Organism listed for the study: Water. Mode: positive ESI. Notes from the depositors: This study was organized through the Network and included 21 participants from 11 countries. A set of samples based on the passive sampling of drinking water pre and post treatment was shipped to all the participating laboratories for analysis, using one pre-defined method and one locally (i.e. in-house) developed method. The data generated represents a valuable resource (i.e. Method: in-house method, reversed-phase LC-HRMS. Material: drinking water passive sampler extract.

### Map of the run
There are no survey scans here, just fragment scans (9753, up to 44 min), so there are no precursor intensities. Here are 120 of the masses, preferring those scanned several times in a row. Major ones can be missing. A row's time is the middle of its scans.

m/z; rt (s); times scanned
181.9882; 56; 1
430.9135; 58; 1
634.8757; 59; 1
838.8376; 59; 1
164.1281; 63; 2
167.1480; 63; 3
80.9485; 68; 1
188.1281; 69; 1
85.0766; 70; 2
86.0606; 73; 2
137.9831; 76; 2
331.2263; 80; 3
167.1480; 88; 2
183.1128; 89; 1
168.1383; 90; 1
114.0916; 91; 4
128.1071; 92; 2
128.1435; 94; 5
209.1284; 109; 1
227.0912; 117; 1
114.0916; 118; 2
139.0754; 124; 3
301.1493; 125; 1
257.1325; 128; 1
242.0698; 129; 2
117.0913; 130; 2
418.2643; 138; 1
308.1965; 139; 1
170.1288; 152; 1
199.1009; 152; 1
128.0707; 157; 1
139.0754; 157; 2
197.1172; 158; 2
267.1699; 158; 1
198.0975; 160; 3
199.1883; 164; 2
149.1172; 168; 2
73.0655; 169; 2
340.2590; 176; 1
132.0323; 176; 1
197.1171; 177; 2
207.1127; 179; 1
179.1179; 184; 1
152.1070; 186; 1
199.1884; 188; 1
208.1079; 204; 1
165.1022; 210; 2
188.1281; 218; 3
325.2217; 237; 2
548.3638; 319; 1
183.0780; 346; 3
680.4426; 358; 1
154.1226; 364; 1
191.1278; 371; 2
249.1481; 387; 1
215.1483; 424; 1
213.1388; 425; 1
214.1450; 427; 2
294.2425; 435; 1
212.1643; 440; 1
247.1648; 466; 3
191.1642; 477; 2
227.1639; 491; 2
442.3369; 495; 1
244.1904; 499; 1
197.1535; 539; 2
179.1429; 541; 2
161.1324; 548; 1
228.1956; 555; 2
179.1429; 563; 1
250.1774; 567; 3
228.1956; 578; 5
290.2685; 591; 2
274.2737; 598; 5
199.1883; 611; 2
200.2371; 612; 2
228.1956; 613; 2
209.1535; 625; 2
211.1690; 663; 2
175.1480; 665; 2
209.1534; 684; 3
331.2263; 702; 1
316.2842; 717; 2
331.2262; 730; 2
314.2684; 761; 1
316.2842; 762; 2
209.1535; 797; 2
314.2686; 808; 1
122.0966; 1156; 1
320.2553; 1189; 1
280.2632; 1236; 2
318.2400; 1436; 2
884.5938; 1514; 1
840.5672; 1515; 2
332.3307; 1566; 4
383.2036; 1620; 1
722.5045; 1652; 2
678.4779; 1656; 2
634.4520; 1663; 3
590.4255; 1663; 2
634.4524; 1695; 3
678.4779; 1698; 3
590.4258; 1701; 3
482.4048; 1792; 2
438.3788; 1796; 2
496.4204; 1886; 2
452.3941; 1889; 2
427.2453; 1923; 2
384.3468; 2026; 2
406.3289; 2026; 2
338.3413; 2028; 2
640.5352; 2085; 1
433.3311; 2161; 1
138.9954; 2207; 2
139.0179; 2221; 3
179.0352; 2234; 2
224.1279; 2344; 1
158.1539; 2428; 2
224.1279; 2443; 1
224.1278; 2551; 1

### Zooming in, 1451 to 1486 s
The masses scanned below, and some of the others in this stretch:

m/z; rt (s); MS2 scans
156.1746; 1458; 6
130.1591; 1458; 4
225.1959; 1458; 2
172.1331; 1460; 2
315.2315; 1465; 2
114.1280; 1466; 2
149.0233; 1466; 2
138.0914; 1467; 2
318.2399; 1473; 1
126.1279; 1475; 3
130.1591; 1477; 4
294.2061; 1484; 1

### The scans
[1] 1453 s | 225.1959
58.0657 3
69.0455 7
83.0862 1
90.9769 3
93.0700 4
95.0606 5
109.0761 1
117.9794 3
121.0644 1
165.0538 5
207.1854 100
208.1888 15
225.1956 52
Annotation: Ion C13H25N2O+, likely [M+H]+ of C13H24N2O; structure open. (p = 0.96).
Chance of each structure for C13H24N2O [M+H]+:
- 36% 1-(1H-imidazol-2-yl)decan-1-ol, CCCCCCCCCC(O)c1ncc[nH]1
- 12% 1-(1H-imidazol-2-yl)decan-2-ol, CCCCCCCCC(O)Cc1ncc[nH]1
- 4% CCCCCCCCCC(O)c1cnc[nH]1 (in silico)
- 48% something else
Peak formulas, by exact mass:
- 69.0455: C3H5N2+
- 93.0700: C7H9+
- 95.0606: C5H7N2+
- 207.1854: C13H23N2+
- 225.1956: C13H25N2O+ precursor

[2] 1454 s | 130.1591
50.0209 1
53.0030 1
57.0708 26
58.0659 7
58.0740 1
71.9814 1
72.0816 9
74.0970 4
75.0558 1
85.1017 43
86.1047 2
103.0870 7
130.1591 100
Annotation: The ion is C8H20N+. (p = 0.97). Class: Organonitrogen compounds.
Peak formulas, by exact mass:
- 57.0708: C4H9+
- 58.0659: C3H8N+
- 72.0816: C4H10N+
- 74.0970: C4H12N+
- 85.1017: C6H13+
- 130.1591: C8H20N+ precursor

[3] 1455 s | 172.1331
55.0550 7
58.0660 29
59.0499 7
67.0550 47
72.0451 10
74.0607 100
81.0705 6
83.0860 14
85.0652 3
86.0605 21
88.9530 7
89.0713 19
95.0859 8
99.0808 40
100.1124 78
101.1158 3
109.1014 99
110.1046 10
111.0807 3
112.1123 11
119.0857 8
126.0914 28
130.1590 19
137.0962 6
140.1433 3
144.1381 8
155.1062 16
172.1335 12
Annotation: The ion is C9H18NO2+. (p = 1.00).
Peak formulas, by exact mass:
- 55.0550: C4H7+
- 59.0499: C3H7O+
- 67.0550: C5H7+
- 81.0705: C6H9+
- 83.0860: C6H11+
- 95.0859: C7H11+
- 99.0808: C6H11O+
- 109.1014: C8H13+
- 119.0857: C9H11+
- 137.0962: C9H13O+
- 155.1062: C9H15O2+
- 172.1335: C9H18NO2+ precursor

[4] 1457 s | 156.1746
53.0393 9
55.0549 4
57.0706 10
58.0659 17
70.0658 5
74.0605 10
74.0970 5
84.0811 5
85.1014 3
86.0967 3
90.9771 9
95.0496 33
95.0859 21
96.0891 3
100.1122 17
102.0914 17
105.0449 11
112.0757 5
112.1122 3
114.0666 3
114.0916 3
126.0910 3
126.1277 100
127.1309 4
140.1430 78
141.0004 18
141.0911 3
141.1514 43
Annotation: The ion is C10H22N+. (p = 0.98).
Peak formulas, by exact mass:
- 53.0393: C4H5+
- 57.0706: C4H9+
- 58.0659: C3H8N+
- 70.0658: C4H8N+
- 74.0970: C4H12N+
- 84.0811: C5H10N+
- 100.1122: C6H14N+
- 126.1277: C8H16N+
- 140.1430: C9H18N+

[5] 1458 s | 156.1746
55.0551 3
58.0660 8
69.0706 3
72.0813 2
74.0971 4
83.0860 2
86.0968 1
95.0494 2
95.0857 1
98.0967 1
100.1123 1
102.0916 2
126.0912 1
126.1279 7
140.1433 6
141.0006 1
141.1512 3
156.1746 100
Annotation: The ion is C10H22N+. (p = 1.00).
Chance of each structure for C10H22N [M]+:
- 10% 1,1,4,4-tetramethylazepan-1-ium, CC1(C)CCC[N+](C)(C)CC1
- 4% 1,1,2,2,3,3-hexamethylpyrrolidin-1-ium, CC1(C)CC[N+](C)(C)C1(C)C
- 86% something else
Peak formulas, by exact mass:
- 55.0551: C4H7+
- 58.0660: C3H8N+
- 69.0706: C5H9+
- 72.0813: C4H10N+
- 74.0971: C4H12N+
- 83.0860: C6H11+
- 86.0968: C5H12N+
- 98.0967: C6H12N+
- 100.1123: C6H14N+
- 126.1279: C8H16N+
- 140.1433: C9H18N+
- 156.1746: C10H22N+ precursor

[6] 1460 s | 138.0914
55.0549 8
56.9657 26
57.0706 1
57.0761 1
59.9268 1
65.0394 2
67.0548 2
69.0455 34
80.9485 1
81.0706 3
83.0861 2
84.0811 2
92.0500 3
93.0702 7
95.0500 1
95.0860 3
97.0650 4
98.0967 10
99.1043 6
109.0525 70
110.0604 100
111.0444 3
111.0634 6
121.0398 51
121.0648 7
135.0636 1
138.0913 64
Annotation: Ion C8H12NO+, likely [M+H]+ of C8H11NO; structure open. (p = 0.95).
Chance of each structure for C8H11NO [M+H]+:
- 15% 4-(ethylamino)phenol, CCNc1ccc(O)cc1
- 85% something else
Peak formulas, by exact mass:
- 55.0549: C4H7+
- 93.0702: C7H9+
- 109.0525: C6H7NO+•
- 110.0604: C6H8NO+
- 121.0648: C8H9O+
- 138.0913: C8H12NO+ precursor

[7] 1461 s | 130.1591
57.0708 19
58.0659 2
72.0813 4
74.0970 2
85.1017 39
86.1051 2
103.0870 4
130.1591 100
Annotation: The ion is C8H20N+. (p = 0.97). Class: Organonitrogen compounds.
Peak formulas, by exact mass:
- 57.0708: C4H9+
- 58.0659: C3H8N+
- 72.0813: C4H10N+
- 74.0970: C4H12N+
- 85.1017: C6H13+
- 130.1591: C8H20N+ precursor

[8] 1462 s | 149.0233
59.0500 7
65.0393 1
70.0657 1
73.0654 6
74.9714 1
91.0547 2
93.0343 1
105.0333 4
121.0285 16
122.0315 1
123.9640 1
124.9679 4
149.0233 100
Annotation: The ion is C8H5O3+. (p = 1.00).
Peak formulas, by exact mass:
- 65.0393: C5H5+
- 93.0343: C6H5O+
- 105.0333: C7H5O+
- 121.0285: C7H5O2+
- 149.0233: C8H5O3+ precursor

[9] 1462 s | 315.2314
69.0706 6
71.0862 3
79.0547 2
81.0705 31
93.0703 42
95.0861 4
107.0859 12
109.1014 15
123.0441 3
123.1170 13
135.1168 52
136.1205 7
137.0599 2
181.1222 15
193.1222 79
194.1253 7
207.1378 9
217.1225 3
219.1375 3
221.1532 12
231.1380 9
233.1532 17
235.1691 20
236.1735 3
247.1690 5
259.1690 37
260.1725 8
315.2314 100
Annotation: Ion C21H31O2+, likely [M+H]+ of C21H30O2; structure open. (p = 0.95).
Chance of each structure for C21H30O2 [M+H]+:
- 21% delta9-Tetrahydrocannabinol, CCCCCc1cc(O)c2c(c1)OC(C)(C)C1CCC(C)=CC21
- 19% Cannabidiol, C=C(C)C1CCC(C)=CC1c1c(O)cc(CCCCC)cc1O
- 4% Isotetrahydrocannabinol, C=C(C)C1CCC2(C)CC1c1c(O)cc(CCCCC)cc1O2
- 4% C=C(C)C1CCC=C(C)C1c1c(O)cc(CCCCC)cc1O
- 4% CC=CC1CCC(C)=CC1c1c(O)cc(CCCCC)cc1O
- 48% something else
Peak formulas, by exact mass:
- 69.0706: C5H9+
- 81.0705: C6H9+
- 93.0703: C7H9+
- 95.0861: C7H11+
- 107.0859: C8H11+
- 109.1014: C8H13+
- 123.1170: C9H15+
- 135.1168: C10H15+
- 181.1222: C11H17O2+
- 193.1222: C12H17O2+
- 207.1378: C13H19O2+
- 221.1532: C14H21O2+
- 231.1380: C15H19O2+
- 233.1532: C15H21O2+
- 235.1691: C15H23O2+
- 247.1690: C16H23O2+
- 259.1690: C17H23O2+
- 315.2314: C21H31O2+ precursor

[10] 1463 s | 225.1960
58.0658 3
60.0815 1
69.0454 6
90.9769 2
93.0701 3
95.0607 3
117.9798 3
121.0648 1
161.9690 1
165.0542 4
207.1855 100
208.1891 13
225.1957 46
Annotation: Ion C13H25N2O+, likely [M+H]+ of C13H24N2O; structure open. (p = 0.96).
Chance of each structure for C13H24N2O [M+H]+:
- 36% 1-(1H-imidazol-2-yl)decan-1-ol, CCCCCCCCCC(O)c1ncc[nH]1
- 12% 1-(1H-imidazol-2-yl)decan-2-ol, CCCCCCCCC(O)Cc1ncc[nH]1
- 4% CCCCCCCCCC(O)c1cnc[nH]1 (in silico)
- 48% something else
Peak formulas, by exact mass:
- 69.0454: C3H5N2+
- 207.1855: C13H23N2+
- 225.1957: C13H25N2O+ precursor

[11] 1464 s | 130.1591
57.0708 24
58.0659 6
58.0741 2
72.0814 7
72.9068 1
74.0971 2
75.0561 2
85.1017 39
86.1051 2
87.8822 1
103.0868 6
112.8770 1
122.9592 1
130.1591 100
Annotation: The ion is C8H20N+. (p = 0.97). Class: Organonitrogen compounds.
Peak formulas, by exact mass:
- 57.0708: C4H9+
- 58.0659: C3H8N+
- 72.0814: C4H10N+
- 74.0971: C4H12N+
- 85.1017: C6H13+
- 130.1591: C8H20N+ precursor

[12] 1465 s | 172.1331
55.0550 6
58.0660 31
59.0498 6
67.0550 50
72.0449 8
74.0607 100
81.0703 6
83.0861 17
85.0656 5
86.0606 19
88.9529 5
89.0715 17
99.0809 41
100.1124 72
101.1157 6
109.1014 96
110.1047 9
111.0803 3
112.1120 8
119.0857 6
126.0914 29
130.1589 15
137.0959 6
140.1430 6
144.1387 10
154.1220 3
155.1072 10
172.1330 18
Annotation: The ion is C9H18NO2+. (p = 1.00).
Peak formulas, by exact mass:
- 55.0550: C4H7+
- 59.0498: C3H7O+
- 67.0550: C5H7+
- 81.0703: C6H9+
- 83.0861: C6H11+
- 85.0656: C5H9O+
- 99.0809: C6H11O+
- 109.1014: C8H13+
- 119.0857: C9H11+
- 137.0959: C9H13O+
- 155.1072: C9H15O2+
- 172.1330: C9H18NO2+ precursor

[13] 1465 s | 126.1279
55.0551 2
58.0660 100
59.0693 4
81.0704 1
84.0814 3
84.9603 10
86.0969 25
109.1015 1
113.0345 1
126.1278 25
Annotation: The ion is C8H16N+. May be an in-source fragment. (p = 0.95).
Peak formulas, by exact mass:
- 58.0660: C3H8N+
- 86.0969: C5H12N+
- 126.1278: C8H16N+ precursor

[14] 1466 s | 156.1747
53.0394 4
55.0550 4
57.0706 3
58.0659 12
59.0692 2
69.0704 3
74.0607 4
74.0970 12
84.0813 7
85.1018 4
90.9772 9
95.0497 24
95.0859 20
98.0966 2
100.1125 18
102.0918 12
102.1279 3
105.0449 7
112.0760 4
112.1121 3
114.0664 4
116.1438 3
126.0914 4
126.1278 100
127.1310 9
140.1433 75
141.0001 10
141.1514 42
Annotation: The ion is C10H22N+. (p = 0.99).
Peak formulas, by exact mass:
- 53.0394: C4H5+
- 58.0659: C3H8N+
- 74.0970: C4H12N+
- 84.0813: C5H10N+
- 85.1018: C6H13+
- 100.1125: C6H14N+
- 126.1278: C8H16N+
- 140.1433: C9H18N+

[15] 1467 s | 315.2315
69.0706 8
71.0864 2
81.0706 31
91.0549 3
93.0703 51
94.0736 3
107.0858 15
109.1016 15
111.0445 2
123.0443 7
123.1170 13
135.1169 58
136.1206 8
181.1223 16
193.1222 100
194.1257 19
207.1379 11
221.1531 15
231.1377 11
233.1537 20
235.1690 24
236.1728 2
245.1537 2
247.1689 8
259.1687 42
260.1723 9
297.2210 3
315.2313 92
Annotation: Ion C21H31O2+, likely [M+H]+ of C21H30O2; structure open. (p = 0.95).
Chance of each structure for C21H30O2 [M+H]+:
- 21% delta9-Tetrahydrocannabinol, CCCCCc1cc(O)c2c(c1)OC(C)(C)C1CCC(C)=CC21
- 19% Cannabidiol, C=C(C)C1CCC(C)=CC1c1c(O)cc(CCCCC)cc1O
- 4% Isotetrahydrocannabinol, C=C(C)C1CCC2(C)CC1c1c(O)cc(CCCCC)cc1O2
- 4% C=C(C)C1CCC=C(C)C1c1c(O)cc(CCCCC)cc1O
- 4% CC=CC1CCC(C)=CC1c1c(O)cc(CCCCC)cc1O
- 48% something else
Peak formulas, by exact mass:
- 69.0706: C5H9+
- 81.0706: C6H9+
- 93.0703: C7H9+
- 107.0858: C8H11+
- 109.1016: C8H13+
- 123.0443: C7H7O2+
- 123.1170: C9H15+
- 135.1169: C10H15+
- 181.1223: C11H17O2+
- 193.1222: C12H17O2+
- 207.1379: C13H19O2+
- 221.1531: C14H21O2+
- 231.1377: C15H19O2+
- 233.1537: C15H21O2+
- 235.1690: C15H23O2+
- 247.1689: C16H23O2+
- 259.1687: C17H23O2+
- 315.2313: C21H31O2+ precursor

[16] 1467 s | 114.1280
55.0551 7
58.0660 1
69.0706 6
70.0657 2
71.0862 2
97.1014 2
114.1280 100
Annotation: Ion C7H16N+, likely [M+H]+ of C7H15N; structure open. (p = 0.99).
Chance of each structure for C7H15N [M+H]+:
- 10% Azocane, C1CCCNCCC1
- 4% 2,6-Dimethylpiperidine, CC1CCCC(C)N1
- 3% hept-6-en-1-amine, C=CCCCCCN
- 3% N-ethenyl-3-methylbutan-1-amine, C=CNCCC(C)C
- 80% something else
Peak formulas, by exact mass:
- 55.0551: C4H7+
- 58.0660: C3H8N+
- 69.0706: C5H9+
- 70.0657: C4H8N+
- 71.0862: C5H11+
- 97.1014: C7H13+
- 114.1280: C7H16N+ precursor

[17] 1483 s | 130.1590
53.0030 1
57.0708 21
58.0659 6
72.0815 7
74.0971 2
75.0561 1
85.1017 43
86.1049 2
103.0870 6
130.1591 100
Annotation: The ion is C8H20N+. (p = 0.97). Class: Organonitrogen compounds.
Peak formulas, by exact mass:
- 57.0708: C4H9+
- 58.0659: C3H8N+
- 72.0815: C4H10N+
- 74.0971: C4H12N+
- 85.1017: C6H13+
- 130.1591: C8H20N+ precursor

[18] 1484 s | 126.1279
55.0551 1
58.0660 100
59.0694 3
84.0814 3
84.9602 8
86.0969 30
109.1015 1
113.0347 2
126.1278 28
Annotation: The ion is C8H16N+. May be an in-source fragment. (p = 0.98).
Peak formulas, by exact mass:
- 58.0660: C3H8N+
- 86.0969: C5H12N+
- 126.1278: C8H16N+ precursor

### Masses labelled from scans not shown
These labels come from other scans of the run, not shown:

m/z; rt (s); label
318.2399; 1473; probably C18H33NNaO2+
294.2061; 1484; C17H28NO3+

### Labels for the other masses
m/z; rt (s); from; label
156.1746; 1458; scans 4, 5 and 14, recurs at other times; C10H22N+ (perhaps background, or a peak's tail)
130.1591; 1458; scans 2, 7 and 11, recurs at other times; C8H20N+ (perhaps background, or a peak's tail)
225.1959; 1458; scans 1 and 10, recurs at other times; probably C13H24N2O [M+H]+ (perhaps background, or a peak's tail)
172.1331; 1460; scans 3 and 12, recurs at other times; C9H18NO2+ (perhaps background, or a peak's tail)
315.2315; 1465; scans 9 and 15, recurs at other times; probably C21H30O2 [M+H]+ (perhaps background, or a peak's tail)
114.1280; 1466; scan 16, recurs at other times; probably C7H15N [M+H]+ (perhaps background, or a peak's tail)
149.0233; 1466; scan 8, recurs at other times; C8H5O3+ (perhaps background, or a peak's tail)
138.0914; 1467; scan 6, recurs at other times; probably C8H11NO [M+H]+ (perhaps background, or a peak's tail)
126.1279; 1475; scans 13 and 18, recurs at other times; probably C8H16N+ (perhaps background, or a peak's tail)
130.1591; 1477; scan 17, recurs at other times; C8H20N+ (perhaps background, or a peak's tail)